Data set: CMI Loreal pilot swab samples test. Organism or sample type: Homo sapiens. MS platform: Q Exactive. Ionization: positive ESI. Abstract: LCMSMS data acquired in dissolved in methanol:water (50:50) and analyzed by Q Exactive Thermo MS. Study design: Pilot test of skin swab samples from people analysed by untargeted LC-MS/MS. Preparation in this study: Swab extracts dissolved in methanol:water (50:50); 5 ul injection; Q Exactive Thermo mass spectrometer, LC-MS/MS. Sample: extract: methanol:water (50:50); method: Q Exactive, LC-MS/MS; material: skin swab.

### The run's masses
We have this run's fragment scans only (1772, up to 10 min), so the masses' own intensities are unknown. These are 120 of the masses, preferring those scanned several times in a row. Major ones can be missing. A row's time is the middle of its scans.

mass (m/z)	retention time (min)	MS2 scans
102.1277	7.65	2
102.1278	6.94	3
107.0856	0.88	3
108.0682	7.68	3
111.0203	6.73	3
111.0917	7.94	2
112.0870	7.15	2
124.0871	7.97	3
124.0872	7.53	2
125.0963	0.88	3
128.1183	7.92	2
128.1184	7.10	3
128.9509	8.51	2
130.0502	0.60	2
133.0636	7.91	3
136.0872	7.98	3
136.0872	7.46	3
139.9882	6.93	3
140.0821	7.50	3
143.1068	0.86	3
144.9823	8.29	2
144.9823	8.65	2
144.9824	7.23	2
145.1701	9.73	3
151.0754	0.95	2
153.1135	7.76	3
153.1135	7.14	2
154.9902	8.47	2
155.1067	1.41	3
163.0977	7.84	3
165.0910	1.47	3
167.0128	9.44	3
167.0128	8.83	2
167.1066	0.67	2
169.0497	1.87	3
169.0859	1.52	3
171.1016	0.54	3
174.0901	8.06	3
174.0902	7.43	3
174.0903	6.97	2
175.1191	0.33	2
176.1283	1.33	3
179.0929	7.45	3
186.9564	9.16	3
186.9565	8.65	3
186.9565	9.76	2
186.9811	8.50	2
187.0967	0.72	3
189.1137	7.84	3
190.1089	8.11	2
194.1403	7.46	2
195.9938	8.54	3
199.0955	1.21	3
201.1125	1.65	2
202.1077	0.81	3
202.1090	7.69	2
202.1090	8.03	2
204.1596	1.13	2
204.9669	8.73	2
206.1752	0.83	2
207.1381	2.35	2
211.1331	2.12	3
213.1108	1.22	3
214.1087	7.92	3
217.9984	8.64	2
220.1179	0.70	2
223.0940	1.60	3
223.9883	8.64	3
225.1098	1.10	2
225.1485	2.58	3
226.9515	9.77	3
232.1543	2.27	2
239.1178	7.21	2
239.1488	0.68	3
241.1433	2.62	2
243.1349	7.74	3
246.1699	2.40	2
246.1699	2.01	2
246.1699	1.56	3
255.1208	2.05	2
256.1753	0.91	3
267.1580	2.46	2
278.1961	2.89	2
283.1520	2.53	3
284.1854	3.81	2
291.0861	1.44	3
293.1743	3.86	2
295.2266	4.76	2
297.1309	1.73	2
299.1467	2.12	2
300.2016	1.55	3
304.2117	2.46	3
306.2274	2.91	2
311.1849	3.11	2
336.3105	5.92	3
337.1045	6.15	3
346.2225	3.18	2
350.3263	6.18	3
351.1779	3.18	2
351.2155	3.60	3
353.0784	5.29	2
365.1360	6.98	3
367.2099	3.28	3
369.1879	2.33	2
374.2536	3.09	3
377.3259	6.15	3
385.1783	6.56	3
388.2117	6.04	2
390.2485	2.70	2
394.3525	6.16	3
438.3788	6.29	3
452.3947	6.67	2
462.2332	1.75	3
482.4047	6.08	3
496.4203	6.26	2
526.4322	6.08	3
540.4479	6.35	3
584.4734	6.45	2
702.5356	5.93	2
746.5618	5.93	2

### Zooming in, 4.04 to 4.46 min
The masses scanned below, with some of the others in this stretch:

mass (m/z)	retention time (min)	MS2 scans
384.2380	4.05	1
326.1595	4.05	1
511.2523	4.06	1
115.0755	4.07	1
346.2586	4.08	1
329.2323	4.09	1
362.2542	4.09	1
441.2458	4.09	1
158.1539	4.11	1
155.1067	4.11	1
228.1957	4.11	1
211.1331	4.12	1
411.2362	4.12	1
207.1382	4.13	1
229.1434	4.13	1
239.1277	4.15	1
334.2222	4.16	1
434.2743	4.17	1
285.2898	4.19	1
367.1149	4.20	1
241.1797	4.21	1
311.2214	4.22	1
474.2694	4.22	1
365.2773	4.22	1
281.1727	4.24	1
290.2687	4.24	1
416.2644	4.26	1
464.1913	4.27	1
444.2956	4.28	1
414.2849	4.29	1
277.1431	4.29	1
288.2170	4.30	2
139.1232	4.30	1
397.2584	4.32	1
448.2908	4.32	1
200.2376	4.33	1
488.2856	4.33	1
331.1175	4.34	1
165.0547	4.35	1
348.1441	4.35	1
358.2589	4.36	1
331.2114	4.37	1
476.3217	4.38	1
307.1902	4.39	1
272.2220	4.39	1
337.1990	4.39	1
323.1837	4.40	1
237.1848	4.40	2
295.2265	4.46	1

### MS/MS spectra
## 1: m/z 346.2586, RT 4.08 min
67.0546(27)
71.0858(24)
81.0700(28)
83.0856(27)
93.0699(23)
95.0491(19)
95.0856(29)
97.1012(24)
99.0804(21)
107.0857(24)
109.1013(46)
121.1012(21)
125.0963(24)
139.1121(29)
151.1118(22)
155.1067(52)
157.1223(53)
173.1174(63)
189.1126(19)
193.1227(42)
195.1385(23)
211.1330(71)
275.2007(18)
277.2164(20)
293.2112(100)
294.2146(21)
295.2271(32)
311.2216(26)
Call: C18H36NO5+; most likely C18H32O5 as [M+NH4]+. No structure assigned.
Assigned peaks: m/z 311.2216 C18H31O4+; m/z 293.2112 C18H29O3+; m/z 275.2007 C18H27O2+; m/z 189.1126 C9H17O4+; m/z 173.1174 C9H17O3+; m/z 157.1223 C9H17O2+; m/z 155.1067 C9H15O2+; m/z 151.1118 C10H15O+; m/z 139.1121 C9H15O+; m/z 125.0963 C8H13O+; m/z 121.1012 C9H13+; m/z 109.1013 C8H13+; m/z 107.0857 C8H11+; m/z 99.0804 C6H11O+; m/z 97.1012 C7H13+; m/z 95.0856 C7H11+; m/z 95.0491 C6H7O+; m/z 93.0699 C7H9+; m/z 83.0856 C6H11+; m/z 81.0700 C6H9+; m/z 71.0858 C5H11+; m/z 67.0546 C5H7+

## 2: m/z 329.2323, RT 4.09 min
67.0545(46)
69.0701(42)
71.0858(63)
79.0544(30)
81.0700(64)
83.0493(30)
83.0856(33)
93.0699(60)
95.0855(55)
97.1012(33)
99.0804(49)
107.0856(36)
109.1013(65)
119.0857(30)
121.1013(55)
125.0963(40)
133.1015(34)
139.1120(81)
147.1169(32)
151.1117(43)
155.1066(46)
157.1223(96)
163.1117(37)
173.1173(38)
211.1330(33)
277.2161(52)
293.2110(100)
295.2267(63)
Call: Comes out with scan 1, and the two masses fit one molecule, C18H32O5, as [M+NH4]+ there and [M+H]+ here. The ion is then C18H33O5+.
Assigned peaks: m/z 163.1117 C11H15O+; m/z 157.1223 C9H17O2+; m/z 155.1066 C9H15O2+; m/z 151.1117 C10H15O+; m/z 147.1169 C11H15+; m/z 133.1015 C10H13+; m/z 125.0963 C8H13O+; m/z 121.1013 C9H13+; m/z 119.0857 C9H11+; m/z 109.1013 C8H13+; m/z 107.0856 C8H11+; m/z 99.0804 C6H11O+; m/z 97.1012 C7H13+; m/z 95.0855 C7H11+; m/z 93.0699 C7H9+; m/z 83.0856 C6H11+; m/z 83.0493 C5H7O+; m/z 81.0700 C6H9+; m/z 79.0544 C6H7+; m/z 71.0858 C5H11+; m/z 69.0701 C5H9+; m/z 67.0545 C5H7+

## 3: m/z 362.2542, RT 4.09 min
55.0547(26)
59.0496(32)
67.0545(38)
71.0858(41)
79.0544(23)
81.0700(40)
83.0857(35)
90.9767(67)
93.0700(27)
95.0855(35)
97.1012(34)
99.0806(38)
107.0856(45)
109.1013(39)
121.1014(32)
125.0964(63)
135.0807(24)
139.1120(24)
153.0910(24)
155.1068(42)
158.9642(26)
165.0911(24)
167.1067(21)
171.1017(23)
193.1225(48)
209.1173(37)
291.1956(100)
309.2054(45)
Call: C18H36NO6+; most likely C18H32O6 as [M+NH4]+. No structure assigned.
Assigned peaks: m/z 309.2054 C18H29O4+; m/z 291.1956 C18H27O3+; m/z 193.1225 C12H17O2+; m/z 171.1017 C9H15O3+; m/z 167.1067 C10H15O2+; m/z 165.0911 C10H13O2+; m/z 155.1068 C9H15O2+; m/z 153.0910 C9H13O2+; m/z 139.1120 C9H15O+; m/z 135.0807 C9H11O+; m/z 125.0964 C8H13O+; m/z 121.1014 C9H13+; m/z 109.1013 C8H13+; m/z 107.0856 C8H11+; m/z 99.0806 C6H11O+; m/z 97.1012 C7H13+; m/z 95.0855 C7H11+; m/z 93.0700 C7H9+; m/z 83.0857 C6H11+; m/z 81.0700 C6H9+; m/z 79.0544 C6H7+; m/z 71.0858 C5H11+; m/z 67.0545 C5H7+; m/z 59.0496 C3H7O+; m/z 55.0547 C4H7+

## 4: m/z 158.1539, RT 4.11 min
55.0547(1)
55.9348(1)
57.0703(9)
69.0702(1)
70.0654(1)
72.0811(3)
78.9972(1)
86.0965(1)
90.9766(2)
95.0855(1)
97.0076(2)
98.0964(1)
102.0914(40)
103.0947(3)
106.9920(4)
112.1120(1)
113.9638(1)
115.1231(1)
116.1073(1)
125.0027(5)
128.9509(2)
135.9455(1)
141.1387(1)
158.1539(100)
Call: Composition C9H20NO+; not identified further.
Assigned peaks: m/z 158.1539 precursor; m/z 102.0914 C5H12NO+; m/z 72.0811 C4H10N+; m/z 57.0703 C4H9+

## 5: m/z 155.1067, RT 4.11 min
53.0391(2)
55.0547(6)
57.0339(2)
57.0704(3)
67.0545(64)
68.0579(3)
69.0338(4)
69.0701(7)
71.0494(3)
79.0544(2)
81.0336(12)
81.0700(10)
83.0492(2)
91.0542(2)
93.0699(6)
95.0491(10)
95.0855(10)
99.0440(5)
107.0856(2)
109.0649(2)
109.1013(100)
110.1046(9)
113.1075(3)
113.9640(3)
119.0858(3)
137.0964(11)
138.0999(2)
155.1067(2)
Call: Composition C9H15O2+; not identified further.
Assigned peaks: m/z 155.1067 precursor; m/z 137.0964 C9H13O+; m/z 109.1013 C8H13+; m/z 99.0440 C5H7O2+; m/z 95.0855 C7H11+; m/z 95.0491 C6H7O+; m/z 93.0699 C7H9+; m/z 81.0700 C6H9+; m/z 81.0336 C5H5O+; m/z 69.0701 C5H9+; m/z 69.0338 C4H5O+; m/z 67.0545 C5H7+; m/z 55.0547 C4H7+

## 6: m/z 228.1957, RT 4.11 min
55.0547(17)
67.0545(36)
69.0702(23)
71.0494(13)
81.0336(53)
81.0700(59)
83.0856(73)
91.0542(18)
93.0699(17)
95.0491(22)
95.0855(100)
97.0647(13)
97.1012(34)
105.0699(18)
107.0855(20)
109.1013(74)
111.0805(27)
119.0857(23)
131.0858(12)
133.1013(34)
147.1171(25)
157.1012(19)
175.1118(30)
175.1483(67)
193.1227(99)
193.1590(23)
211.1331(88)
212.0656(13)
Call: C13H26NO2+; most likely C13H22O2 as [M+NH4]+. No structure assigned.
Assigned peaks: m/z 193.1590 C13H21O+; m/z 175.1483 C13H19+; m/z 147.1171 C11H15+; m/z 133.1013 C10H13+; m/z 119.0857 C9H11+; m/z 111.0805 C7H11O+; m/z 109.1013 C8H13+; m/z 107.0855 C8H11+; m/z 105.0699 C8H9+; m/z 97.1012 C7H13+; m/z 97.0647 C6H9O+; m/z 95.0855 C7H11+; m/z 95.0491 C6H7O+; m/z 93.0699 C7H9+; m/z 91.0542 C7H7+; m/z 83.0856 C6H11+; m/z 81.0700 C6H9+; m/z 81.0336 C5H5O+; m/z 71.0494 C4H7O+; m/z 69.0702 C5H9+; m/z 67.0545 C5H7+; m/z 55.0547 C4H7+

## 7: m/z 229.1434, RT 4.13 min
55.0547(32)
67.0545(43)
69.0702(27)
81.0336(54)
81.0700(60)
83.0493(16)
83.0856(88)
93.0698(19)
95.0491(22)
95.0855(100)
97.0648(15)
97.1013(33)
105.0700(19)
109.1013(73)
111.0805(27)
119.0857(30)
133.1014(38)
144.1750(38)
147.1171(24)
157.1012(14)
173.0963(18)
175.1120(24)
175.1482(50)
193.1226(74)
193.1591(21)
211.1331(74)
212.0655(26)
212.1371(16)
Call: Composition C12H21O4+; not identified further.
Assigned peaks: m/z 211.1331 C12H19O3+; m/z 193.1226 C12H17O2+; m/z 175.1120 C12H15O+; m/z 157.1012 C12H13+; m/z 147.1171 C11H15+; m/z 133.1014 C10H13+; m/z 119.0857 C9H11+; m/z 111.0805 C7H11O+; m/z 109.1013 C8H13+; m/z 105.0700 C8H9+; m/z 97.1013 C7H13+; m/z 97.0648 C6H9O+; m/z 95.0855 C7H11+; m/z 95.0491 C6H7O+; m/z 93.0698 C7H9+; m/z 83.0856 C6H11+; m/z 83.0493 C5H7O+; m/z 81.0700 C6H9+; m/z 81.0336 C5H5O+; m/z 69.0702 C5H9+; m/z 67.0545 C5H7+; m/z 55.0547 C4H7+

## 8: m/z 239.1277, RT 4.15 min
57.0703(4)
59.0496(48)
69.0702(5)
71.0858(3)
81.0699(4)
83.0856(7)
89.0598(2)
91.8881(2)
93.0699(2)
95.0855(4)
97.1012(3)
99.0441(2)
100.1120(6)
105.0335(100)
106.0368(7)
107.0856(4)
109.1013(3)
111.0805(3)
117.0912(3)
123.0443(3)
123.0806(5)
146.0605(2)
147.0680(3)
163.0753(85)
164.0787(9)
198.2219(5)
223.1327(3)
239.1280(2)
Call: C13H19O4+; most likely C13H18O4 as [M+H]+. No structure assigned.
Possible structures for C13H18O4 [M+H]+ (probability): 0.14 2-[2-(2-methoxyethoxy)ethoxy]-1-phenylethanone, COCCOCCOCC(=O)c1ccccc1; 0.09 1-(2-hydroxypropoxy)propan-2-yl benzoate, CC(O)COCC(C)OC(=O)c1ccccc1; 0.77 other
Assigned peaks: m/z 239.1280 precursor; m/z 163.0753 C10H11O2+; m/z 123.0806 C8H11O+; m/z 107.0856 C8H11+; m/z 105.0335 C7H5O+; m/z 95.0855 C7H11+; m/z 83.0856 C6H11+; m/z 69.0702 C5H9+; m/z 59.0496 C3H7O+

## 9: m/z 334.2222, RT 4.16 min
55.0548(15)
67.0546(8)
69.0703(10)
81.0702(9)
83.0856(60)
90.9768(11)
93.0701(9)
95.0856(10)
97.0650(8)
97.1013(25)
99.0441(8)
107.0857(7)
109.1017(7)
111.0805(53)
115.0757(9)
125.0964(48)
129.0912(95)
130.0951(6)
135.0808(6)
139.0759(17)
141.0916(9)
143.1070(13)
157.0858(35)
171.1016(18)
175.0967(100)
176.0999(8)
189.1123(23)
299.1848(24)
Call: C16H32NO6+; most likely C16H28O6 as [M+NH4]+. No structure assigned.
Assigned peaks: m/z 299.1848 C16H27O5+; m/z 189.1123 C9H17O4+; m/z 175.0967 C8H15O4+; m/z 171.1016 C9H15O3+; m/z 157.0858 C8H13O3+; m/z 143.1070 C8H15O2+; m/z 141.0916 C8H13O2+; m/z 139.0759 C8H11O2+; m/z 135.0808 C9H11O+; m/z 129.0912 C7H13O2+; m/z 125.0964 C8H13O+; m/z 115.0757 C6H11O2+; m/z 111.0805 C7H11O+; m/z 109.1017 C8H13+; m/z 107.0857 C8H11+; m/z 99.0441 C5H7O2+; m/z 97.1013 C7H13+; m/z 97.0650 C6H9O+; m/z 95.0856 C7H11+; m/z 93.0701 C7H9+; m/z 83.0856 C6H11+; m/z 81.0702 C6H9+; m/z 69.0703 C5H9+; m/z 67.0546 C5H7+; m/z 55.0548 C4H7+

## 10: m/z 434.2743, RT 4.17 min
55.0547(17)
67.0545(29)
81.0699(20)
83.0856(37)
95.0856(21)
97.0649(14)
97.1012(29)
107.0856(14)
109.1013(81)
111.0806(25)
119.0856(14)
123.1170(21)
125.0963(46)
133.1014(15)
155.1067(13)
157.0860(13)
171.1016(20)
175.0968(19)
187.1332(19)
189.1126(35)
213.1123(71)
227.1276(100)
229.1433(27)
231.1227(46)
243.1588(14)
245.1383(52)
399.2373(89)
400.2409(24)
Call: C21H40NO8+; most likely C21H36O8 as [M+NH4]+. No structure assigned.
Assigned peaks: m/z 399.2373 C21H35O7+; m/z 245.1383 C12H21O5+; m/z 243.1588 C13H23O4+; m/z 231.1227 C11H19O5+; m/z 229.1433 C12H21O4+; m/z 227.1276 C12H19O4+; m/z 213.1123 C11H17O4+; m/z 189.1126 C9H17O4+; m/z 187.1332 C10H19O3+; m/z 175.0968 C8H15O4+; m/z 171.1016 C9H15O3+; m/z 157.0860 C8H13O3+; m/z 155.1067 C9H15O2+; m/z 133.1014 C10H13+; m/z 125.0963 C8H13O+; m/z 123.1170 C9H15+; m/z 119.0856 C9H11+; m/z 111.0806 C7H11O+; m/z 109.1013 C8H13+; m/z 107.0856 C8H11+; m/z 97.1012 C7H13+; m/z 97.0649 C6H9O+; m/z 95.0856 C7H11+; m/z 83.0856 C6H11+; m/z 81.0699 C6H9+; m/z 67.0545 C5H7+; m/z 55.0547 C4H7+

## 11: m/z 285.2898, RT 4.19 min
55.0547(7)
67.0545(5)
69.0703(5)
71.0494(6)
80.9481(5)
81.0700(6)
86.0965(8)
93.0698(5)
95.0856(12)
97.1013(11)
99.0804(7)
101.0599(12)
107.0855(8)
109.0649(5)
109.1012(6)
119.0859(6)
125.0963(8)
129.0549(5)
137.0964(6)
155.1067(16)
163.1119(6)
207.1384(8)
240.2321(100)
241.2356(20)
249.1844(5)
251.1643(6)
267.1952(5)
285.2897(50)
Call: C17H37N2O+; most likely C17H36N2O as [M+H]+. No structure assigned.
Assigned peaks: m/z 285.2897 precursor; m/z 240.2321 C15H30NO+; m/z 137.0964 C9H13O+; m/z 125.0963 C8H13O+; m/z 119.0859 C9H11+; m/z 109.1012 C8H13+; m/z 109.0649 C7H9O+; m/z 107.0855 C8H11+; m/z 99.0804 C6H11O+; m/z 97.1013 C7H13+; m/z 95.0856 C7H11+; m/z 93.0698 C7H9+; m/z 86.0965 C5H12N+; m/z 81.0700 C6H9+; m/z 71.0494 C4H7O+; m/z 69.0703 C5H9+; m/z 67.0545 C5H7+; m/z 55.0547 C4H7+

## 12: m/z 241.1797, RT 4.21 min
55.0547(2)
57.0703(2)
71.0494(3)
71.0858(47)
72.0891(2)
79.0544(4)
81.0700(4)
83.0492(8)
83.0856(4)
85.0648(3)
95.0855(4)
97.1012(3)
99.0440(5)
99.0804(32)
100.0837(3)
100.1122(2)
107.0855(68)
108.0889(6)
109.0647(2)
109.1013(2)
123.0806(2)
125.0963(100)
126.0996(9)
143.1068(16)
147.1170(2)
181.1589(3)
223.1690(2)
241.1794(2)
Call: Composition C14H25O3+; not identified further.
Assigned peaks: m/z 241.1794 precursor; m/z 143.1068 C8H15O2+; m/z 125.0963 C8H13O+; m/z 107.0855 C8H11+; m/z 99.0804 C6H11O+; m/z 99.0440 C5H7O2+; m/z 95.0855 C7H11+; m/z 83.0492 C5H7O+; m/z 81.0700 C6H9+; m/z 71.0858 C5H11+

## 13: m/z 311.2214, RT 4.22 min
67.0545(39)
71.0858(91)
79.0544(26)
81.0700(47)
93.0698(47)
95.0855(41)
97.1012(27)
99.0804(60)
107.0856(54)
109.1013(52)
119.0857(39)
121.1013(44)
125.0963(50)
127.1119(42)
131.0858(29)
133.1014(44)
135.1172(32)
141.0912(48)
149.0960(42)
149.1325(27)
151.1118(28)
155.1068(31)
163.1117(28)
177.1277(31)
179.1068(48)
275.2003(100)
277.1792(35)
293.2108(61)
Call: Composition C18H31O4+; not identified further.
Assigned peaks: m/z 293.2108 C18H29O3+; m/z 277.1792 C17H25O3+; m/z 275.2003 C18H27O2+; m/z 179.1068 C11H15O2+; m/z 177.1277 C12H17O+; m/z 163.1117 C11H15O+; m/z 155.1068 C9H15O2+; m/z 151.1118 C10H15O+; m/z 149.1325 C11H17+; m/z 149.0960 C10H13O+; m/z 141.0912 C8H13O2+; m/z 135.1172 C10H15+; m/z 133.1014 C10H13+; m/z 131.0858 C10H11+; m/z 127.1119 C8H15O+; m/z 125.0963 C8H13O+; m/z 121.1013 C9H13+; m/z 119.0857 C9H11+; m/z 109.1013 C8H13+; m/z 107.0856 C8H11+; m/z 99.0804 C6H11O+; m/z 97.1012 C7H13+; m/z 95.0855 C7H11+; m/z 93.0698 C7H9+; m/z 81.0700 C6H9+; m/z 79.0544 C6H7+; m/z 71.0858 C5H11+; m/z 67.0545 C5H7+

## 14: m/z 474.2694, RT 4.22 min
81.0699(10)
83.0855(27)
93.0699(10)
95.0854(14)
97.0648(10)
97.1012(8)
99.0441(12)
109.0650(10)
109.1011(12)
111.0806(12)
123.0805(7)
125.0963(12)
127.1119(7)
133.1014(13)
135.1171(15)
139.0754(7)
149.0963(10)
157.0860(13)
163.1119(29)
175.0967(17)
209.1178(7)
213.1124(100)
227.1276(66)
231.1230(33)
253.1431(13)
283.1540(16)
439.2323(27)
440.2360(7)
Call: Ion formula probably C23H40NO9+.
Assigned peaks: m/z 439.2323 C23H35O8+; m/z 283.1540 C15H23O5+; m/z 253.1431 C14H21O4+; m/z 231.1230 C11H19O5+; m/z 227.1276 C12H19O4+; m/z 213.1124 C11H17O4+; m/z 209.1178 C12H17O3+; m/z 175.0967 C8H15O4+; m/z 163.1119 C11H15O+; m/z 157.0860 C8H13O3+; m/z 149.0963 C10H13O+; m/z 139.0754 C8H11O2+; m/z 135.1171 C10H15+; m/z 133.1014 C10H13+; m/z 127.1119 C8H15O+; m/z 125.0963 C8H13O+; m/z 123.0805 C8H11O+; m/z 111.0806 C7H11O+; m/z 109.1011 C8H13+; m/z 109.0650 C7H9O+; m/z 99.0441 C5H7O2+; m/z 97.1012 C7H13+; m/z 97.0648 C6H9O+; m/z 95.0854 C7H11+; m/z 93.0699 C7H9+; m/z 83.0855 C6H11+; m/z 81.0699 C6H9+

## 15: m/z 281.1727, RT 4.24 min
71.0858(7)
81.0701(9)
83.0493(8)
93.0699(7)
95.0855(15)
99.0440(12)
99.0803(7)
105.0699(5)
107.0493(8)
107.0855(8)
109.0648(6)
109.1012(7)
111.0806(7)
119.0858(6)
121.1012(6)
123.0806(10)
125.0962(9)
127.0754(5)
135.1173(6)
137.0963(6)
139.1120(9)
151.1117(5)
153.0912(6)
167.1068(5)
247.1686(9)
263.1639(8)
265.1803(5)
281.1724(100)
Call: Small ions: 139.1120 C9H15O+, 127.0754 C7H11O2+, 125.0962 C8H13O+, 111.0806 C7H11O+, 109.1012 C8H13+, 99.0803 C6H11O+, 99.0440 C5H7O2+, 95.0855 C7H11+, 83.0493 C5H7O+, 81.0701 C6H9+, 71.0858 C5H11+. Tentative formulas, best first: C14H26NaO4+, score 0.11.

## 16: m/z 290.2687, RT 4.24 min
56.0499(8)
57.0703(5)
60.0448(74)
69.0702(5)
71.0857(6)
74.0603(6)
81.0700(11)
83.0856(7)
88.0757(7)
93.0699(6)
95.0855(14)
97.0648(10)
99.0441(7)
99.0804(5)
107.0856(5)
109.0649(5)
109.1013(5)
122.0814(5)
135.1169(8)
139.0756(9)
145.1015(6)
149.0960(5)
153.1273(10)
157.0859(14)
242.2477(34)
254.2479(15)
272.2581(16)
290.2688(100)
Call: Composition C16H36NO3+; not identified further.
Assigned peaks: m/z 290.2688 precursor; m/z 272.2581 C16H34NO2+; m/z 254.2479 C16H32NO+; m/z 242.2477 C15H32NO+; m/z 153.1273 C10H17O+; m/z 135.1169 C10H15+; m/z 122.0814 C4H12NO3+; m/z 109.1013 C8H13+; m/z 109.0649 C7H9O+; m/z 107.0856 C8H11+; m/z 99.0804 C6H11O+; m/z 99.0441 C5H7O2+; m/z 97.0648 C6H9O+; m/z 95.0855 C7H11+; m/z 93.0699 C7H9+; m/z 88.0757 C4H10NO+; m/z 83.0856 C6H11+; m/z 81.0700 C6H9+; m/z 74.0603 C3H8NO+; m/z 71.0857 C5H11+; m/z 69.0702 C5H9+; m/z 60.0448 C2H6NO+; m/z 57.0703 C4H9+; m/z 56.0499 C3H6N+

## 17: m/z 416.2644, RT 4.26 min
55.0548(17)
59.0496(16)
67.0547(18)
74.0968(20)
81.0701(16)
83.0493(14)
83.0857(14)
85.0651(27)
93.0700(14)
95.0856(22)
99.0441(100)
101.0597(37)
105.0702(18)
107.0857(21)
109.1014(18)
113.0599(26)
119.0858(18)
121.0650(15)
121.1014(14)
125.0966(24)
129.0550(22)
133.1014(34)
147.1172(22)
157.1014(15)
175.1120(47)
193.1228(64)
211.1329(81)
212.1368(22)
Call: C21H38NO7+; most likely C21H34O7 as [M+NH4]+. No structure assigned.
Assigned peaks: m/z 211.1329 C12H19O3+; m/z 193.1228 C12H17O2+; m/z 175.1120 C12H15O+; m/z 157.1014 C12H13+; m/z 147.1172 C11H15+; m/z 133.1014 C10H13+; m/z 129.0550 C6H9O3+; m/z 125.0966 C8H13O+; m/z 121.1014 C9H13+; m/z 121.0650 C8H9O+; m/z 119.0858 C9H11+; m/z 113.0599 C6H9O2+; m/z 109.1014 C8H13+; m/z 107.0857 C8H11+; m/z 105.0702 C8H9+; m/z 101.0597 C5H9O2+; m/z 99.0441 C5H7O2+; m/z 95.0856 C7H11+; m/z 93.0700 C7H9+; m/z 85.0651 C5H9O+; m/z 83.0857 C6H11+; m/z 83.0493 C5H7O+; m/z 81.0701 C6H9+; m/z 67.0547 C5H7+; m/z 59.0496 C3H7O+; m/z 55.0548 C4H7+

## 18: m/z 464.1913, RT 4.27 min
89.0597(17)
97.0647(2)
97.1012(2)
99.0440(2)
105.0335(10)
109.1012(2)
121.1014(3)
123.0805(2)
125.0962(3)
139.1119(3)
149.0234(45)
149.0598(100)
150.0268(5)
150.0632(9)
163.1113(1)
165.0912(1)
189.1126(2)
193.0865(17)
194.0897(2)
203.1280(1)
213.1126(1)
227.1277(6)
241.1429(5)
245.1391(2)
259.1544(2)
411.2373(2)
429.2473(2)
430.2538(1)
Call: C23H30NO9+; most likely C23H26O9 as [M+NH4]+. No structure assigned. Likely class: Benzene and substituted derivatives.
Possible structures for C23H26O9 [M+NH4]+ (probability): 0.23 O=C(OCCOCCOC(=O)c1ccccc1C(=O)OCCOCCO)c1ccccc1 (in silico); 0.77 other
Assigned peaks: m/z 241.1429 C13H21O4+; m/z 227.1277 C12H19O4+; m/z 193.0865 C11H13O3+; m/z 149.0598 C9H9O2+; m/z 149.0234 C8H5O3+; m/z 105.0335 C7H5O+; m/z 89.0597 C4H9O2+

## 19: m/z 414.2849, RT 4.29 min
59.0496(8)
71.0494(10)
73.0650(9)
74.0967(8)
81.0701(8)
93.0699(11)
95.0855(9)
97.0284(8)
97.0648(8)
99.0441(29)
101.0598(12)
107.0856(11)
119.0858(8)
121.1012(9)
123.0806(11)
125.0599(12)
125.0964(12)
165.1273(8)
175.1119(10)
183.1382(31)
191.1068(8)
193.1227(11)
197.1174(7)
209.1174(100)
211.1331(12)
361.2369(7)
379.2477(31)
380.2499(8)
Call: Composition C22H40NO6+; not identified further.
Assigned peaks: m/z 379.2477 C22H35O5+; m/z 361.2369 C22H33O4+; m/z 211.1331 C12H19O3+; m/z 209.1174 C12H17O3+; m/z 197.1174 C11H17O3+; m/z 193.1227 C12H17O2+; m/z 191.1068 C12H15O2+; m/z 183.1382 C11H19O2+; m/z 175.1119 C12H15O+; m/z 165.1273 C11H17O+; m/z 125.0964 C8H13O+; m/z 125.0599 C7H9O2+; m/z 123.0806 C8H11O+; m/z 121.1012 C9H13+; m/z 119.0858 C9H11+; m/z 107.0856 C8H11+; m/z 101.0598 C5H9O2+; m/z 99.0441 C5H7O2+; m/z 97.0648 C6H9O+; m/z 97.0284 C5H5O2+; m/z 95.0855 C7H11+; m/z 93.0699 C7H9+; m/z 81.0701 C6H9+; m/z 73.0650 C4H9O+; m/z 71.0494 C4H7O+; m/z 59.0496 C3H7O+

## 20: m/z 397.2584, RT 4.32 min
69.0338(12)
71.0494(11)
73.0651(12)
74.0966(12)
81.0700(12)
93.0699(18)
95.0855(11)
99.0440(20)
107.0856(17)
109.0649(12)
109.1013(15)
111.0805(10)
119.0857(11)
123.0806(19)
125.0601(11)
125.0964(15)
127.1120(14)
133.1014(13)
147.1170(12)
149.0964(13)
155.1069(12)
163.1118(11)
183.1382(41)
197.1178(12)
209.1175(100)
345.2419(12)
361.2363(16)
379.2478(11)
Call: Composition C22H37O6+; not identified further.
Assigned peaks: m/z 379.2478 C22H35O5+; m/z 209.1175 C12H17O3+; m/z 197.1178 C11H17O3+; m/z 183.1382 C11H19O2+; m/z 163.1118 C11H15O+; m/z 155.1069 C9H15O2+; m/z 149.0964 C10H13O+; m/z 147.1170 C11H15+; m/z 133.1014 C10H13+; m/z 127.1120 C8H15O+; m/z 125.0964 C8H13O+; m/z 125.0601 C7H9O2+; m/z 123.0806 C8H11O+; m/z 119.0857 C9H11+; m/z 111.0805 C7H11O+; m/z 109.1013 C8H13+; m/z 109.0649 C7H9O+; m/z 107.0856 C8H11+; m/z 99.0440 C5H7O2+; m/z 95.0855 C7H11+; m/z 93.0699 C7H9+; m/z 81.0700 C6H9+; m/z 73.0651 C4H9O+; m/z 71.0494 C4H7O+; m/z 69.0338 C4H5O+

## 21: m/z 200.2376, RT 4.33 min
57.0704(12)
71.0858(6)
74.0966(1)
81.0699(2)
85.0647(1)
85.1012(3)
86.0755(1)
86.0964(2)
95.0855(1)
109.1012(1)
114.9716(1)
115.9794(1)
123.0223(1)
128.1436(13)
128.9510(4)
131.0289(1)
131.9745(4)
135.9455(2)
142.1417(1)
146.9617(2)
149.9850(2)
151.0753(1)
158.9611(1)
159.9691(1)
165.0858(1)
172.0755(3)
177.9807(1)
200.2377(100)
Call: Composition C13H30N+; not identified further.
Assigned peaks: m/z 200.2377 precursor; m/z 128.1436 C8H18N+; m/z 86.0964 C5H12N+; m/z 85.1012 C6H13+; m/z 74.0966 C4H12N+; m/z 71.0858 C5H11+; m/z 57.0704 C4H9+

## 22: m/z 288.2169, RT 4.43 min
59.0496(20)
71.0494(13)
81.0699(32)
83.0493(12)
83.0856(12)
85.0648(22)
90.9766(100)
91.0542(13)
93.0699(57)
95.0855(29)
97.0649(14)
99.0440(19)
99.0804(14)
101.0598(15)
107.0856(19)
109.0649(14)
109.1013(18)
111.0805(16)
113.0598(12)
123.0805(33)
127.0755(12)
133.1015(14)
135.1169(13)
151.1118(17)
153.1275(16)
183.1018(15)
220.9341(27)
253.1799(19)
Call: C15H30NO4+; most likely C15H26O4 as [M+NH4]+. No structure assigned.
Assigned peaks: m/z 253.1799 C15H25O3+; m/z 153.1275 C10H17O+; m/z 151.1118 C10H15O+; m/z 135.1169 C10H15+; m/z 133.1015 C10H13+; m/z 127.0755 C7H11O2+; m/z 123.0805 C8H11O+; m/z 113.0598 C6H9O2+; m/z 111.0805 C7H11O+; m/z 109.1013 C8H13+; m/z 109.0649 C7H9O+; m/z 107.0856 C8H11+; m/z 101.0598 C5H9O2+; m/z 99.0804 C6H11O+; m/z 99.0440 C5H7O2+; m/z 97.0649 C6H9O+; m/z 95.0855 C7H11+; m/z 93.0699 C7H9+; m/z 91.0542 C7H7+; m/z 85.0648 C5H9O+; m/z 83.0856 C6H11+; m/z 83.0493 C5H7O+; m/z 81.0699 C6H9+; m/z 71.0494 C4H7O+; m/z 59.0496 C3H7O+

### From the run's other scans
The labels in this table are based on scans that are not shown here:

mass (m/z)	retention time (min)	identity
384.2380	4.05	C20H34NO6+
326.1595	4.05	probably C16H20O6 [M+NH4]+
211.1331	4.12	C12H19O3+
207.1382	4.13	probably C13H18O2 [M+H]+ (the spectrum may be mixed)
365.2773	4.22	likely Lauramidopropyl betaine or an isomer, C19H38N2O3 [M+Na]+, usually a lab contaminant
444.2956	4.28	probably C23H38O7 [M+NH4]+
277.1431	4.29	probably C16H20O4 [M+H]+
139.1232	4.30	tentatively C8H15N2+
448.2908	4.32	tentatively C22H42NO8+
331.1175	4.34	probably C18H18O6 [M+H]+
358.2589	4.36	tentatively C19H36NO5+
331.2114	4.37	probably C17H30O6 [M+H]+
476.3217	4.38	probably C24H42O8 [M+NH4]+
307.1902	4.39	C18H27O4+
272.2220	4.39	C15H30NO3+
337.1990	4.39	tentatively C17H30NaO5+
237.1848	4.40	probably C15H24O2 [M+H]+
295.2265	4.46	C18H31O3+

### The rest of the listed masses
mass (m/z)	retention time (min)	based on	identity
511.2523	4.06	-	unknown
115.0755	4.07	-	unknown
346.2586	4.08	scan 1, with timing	probably [M+NH4]+ of the molecule that gives 329.2323 (C18H32O5)
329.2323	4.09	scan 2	probably C18H32O5 [M+H]+
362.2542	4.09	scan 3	probably C18H32O6 [M+NH4]+
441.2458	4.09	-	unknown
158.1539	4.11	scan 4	C9H20NO+
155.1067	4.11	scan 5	C9H15O2+
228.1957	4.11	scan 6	probably C13H22O2 [M+NH4]+
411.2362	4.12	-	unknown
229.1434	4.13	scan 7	C12H21O4+
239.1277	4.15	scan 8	probably C13H18O4 [M+H]+
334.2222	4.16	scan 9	probably C16H28O6 [M+NH4]+
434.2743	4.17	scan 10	probably C21H36O8 [M+NH4]+
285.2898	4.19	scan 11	probably C17H36N2O [M+H]+
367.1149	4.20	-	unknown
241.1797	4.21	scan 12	C14H25O3+
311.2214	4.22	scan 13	C18H31O4+
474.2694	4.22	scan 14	tentatively C23H40NO9+
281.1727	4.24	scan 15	unknown
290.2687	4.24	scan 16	C16H36NO3+
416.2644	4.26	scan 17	probably C21H34O7 [M+NH4]+
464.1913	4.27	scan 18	probably C23H26O9 [M+NH4]+
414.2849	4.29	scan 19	C22H40NO6+
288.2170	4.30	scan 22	probably C15H26O4 [M+NH4]+
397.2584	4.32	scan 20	C22H37O6+
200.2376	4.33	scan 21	C13H30N+
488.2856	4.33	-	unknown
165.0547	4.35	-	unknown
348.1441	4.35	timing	probably [M+NH4]+ of the molecule that gives 331.1175 (C18H18O6)
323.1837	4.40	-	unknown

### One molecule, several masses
- At 4.09 min, 2 masses probably come from one molecule, C18H32O5: 329.2323 [M+H]+ and 346.2586 [M+NH4]+.
- At 4.34 min, 2 masses probably come from one molecule, C18H18O6: 331.1175 [M+H]+ and 348.1441 [M+NH4]+.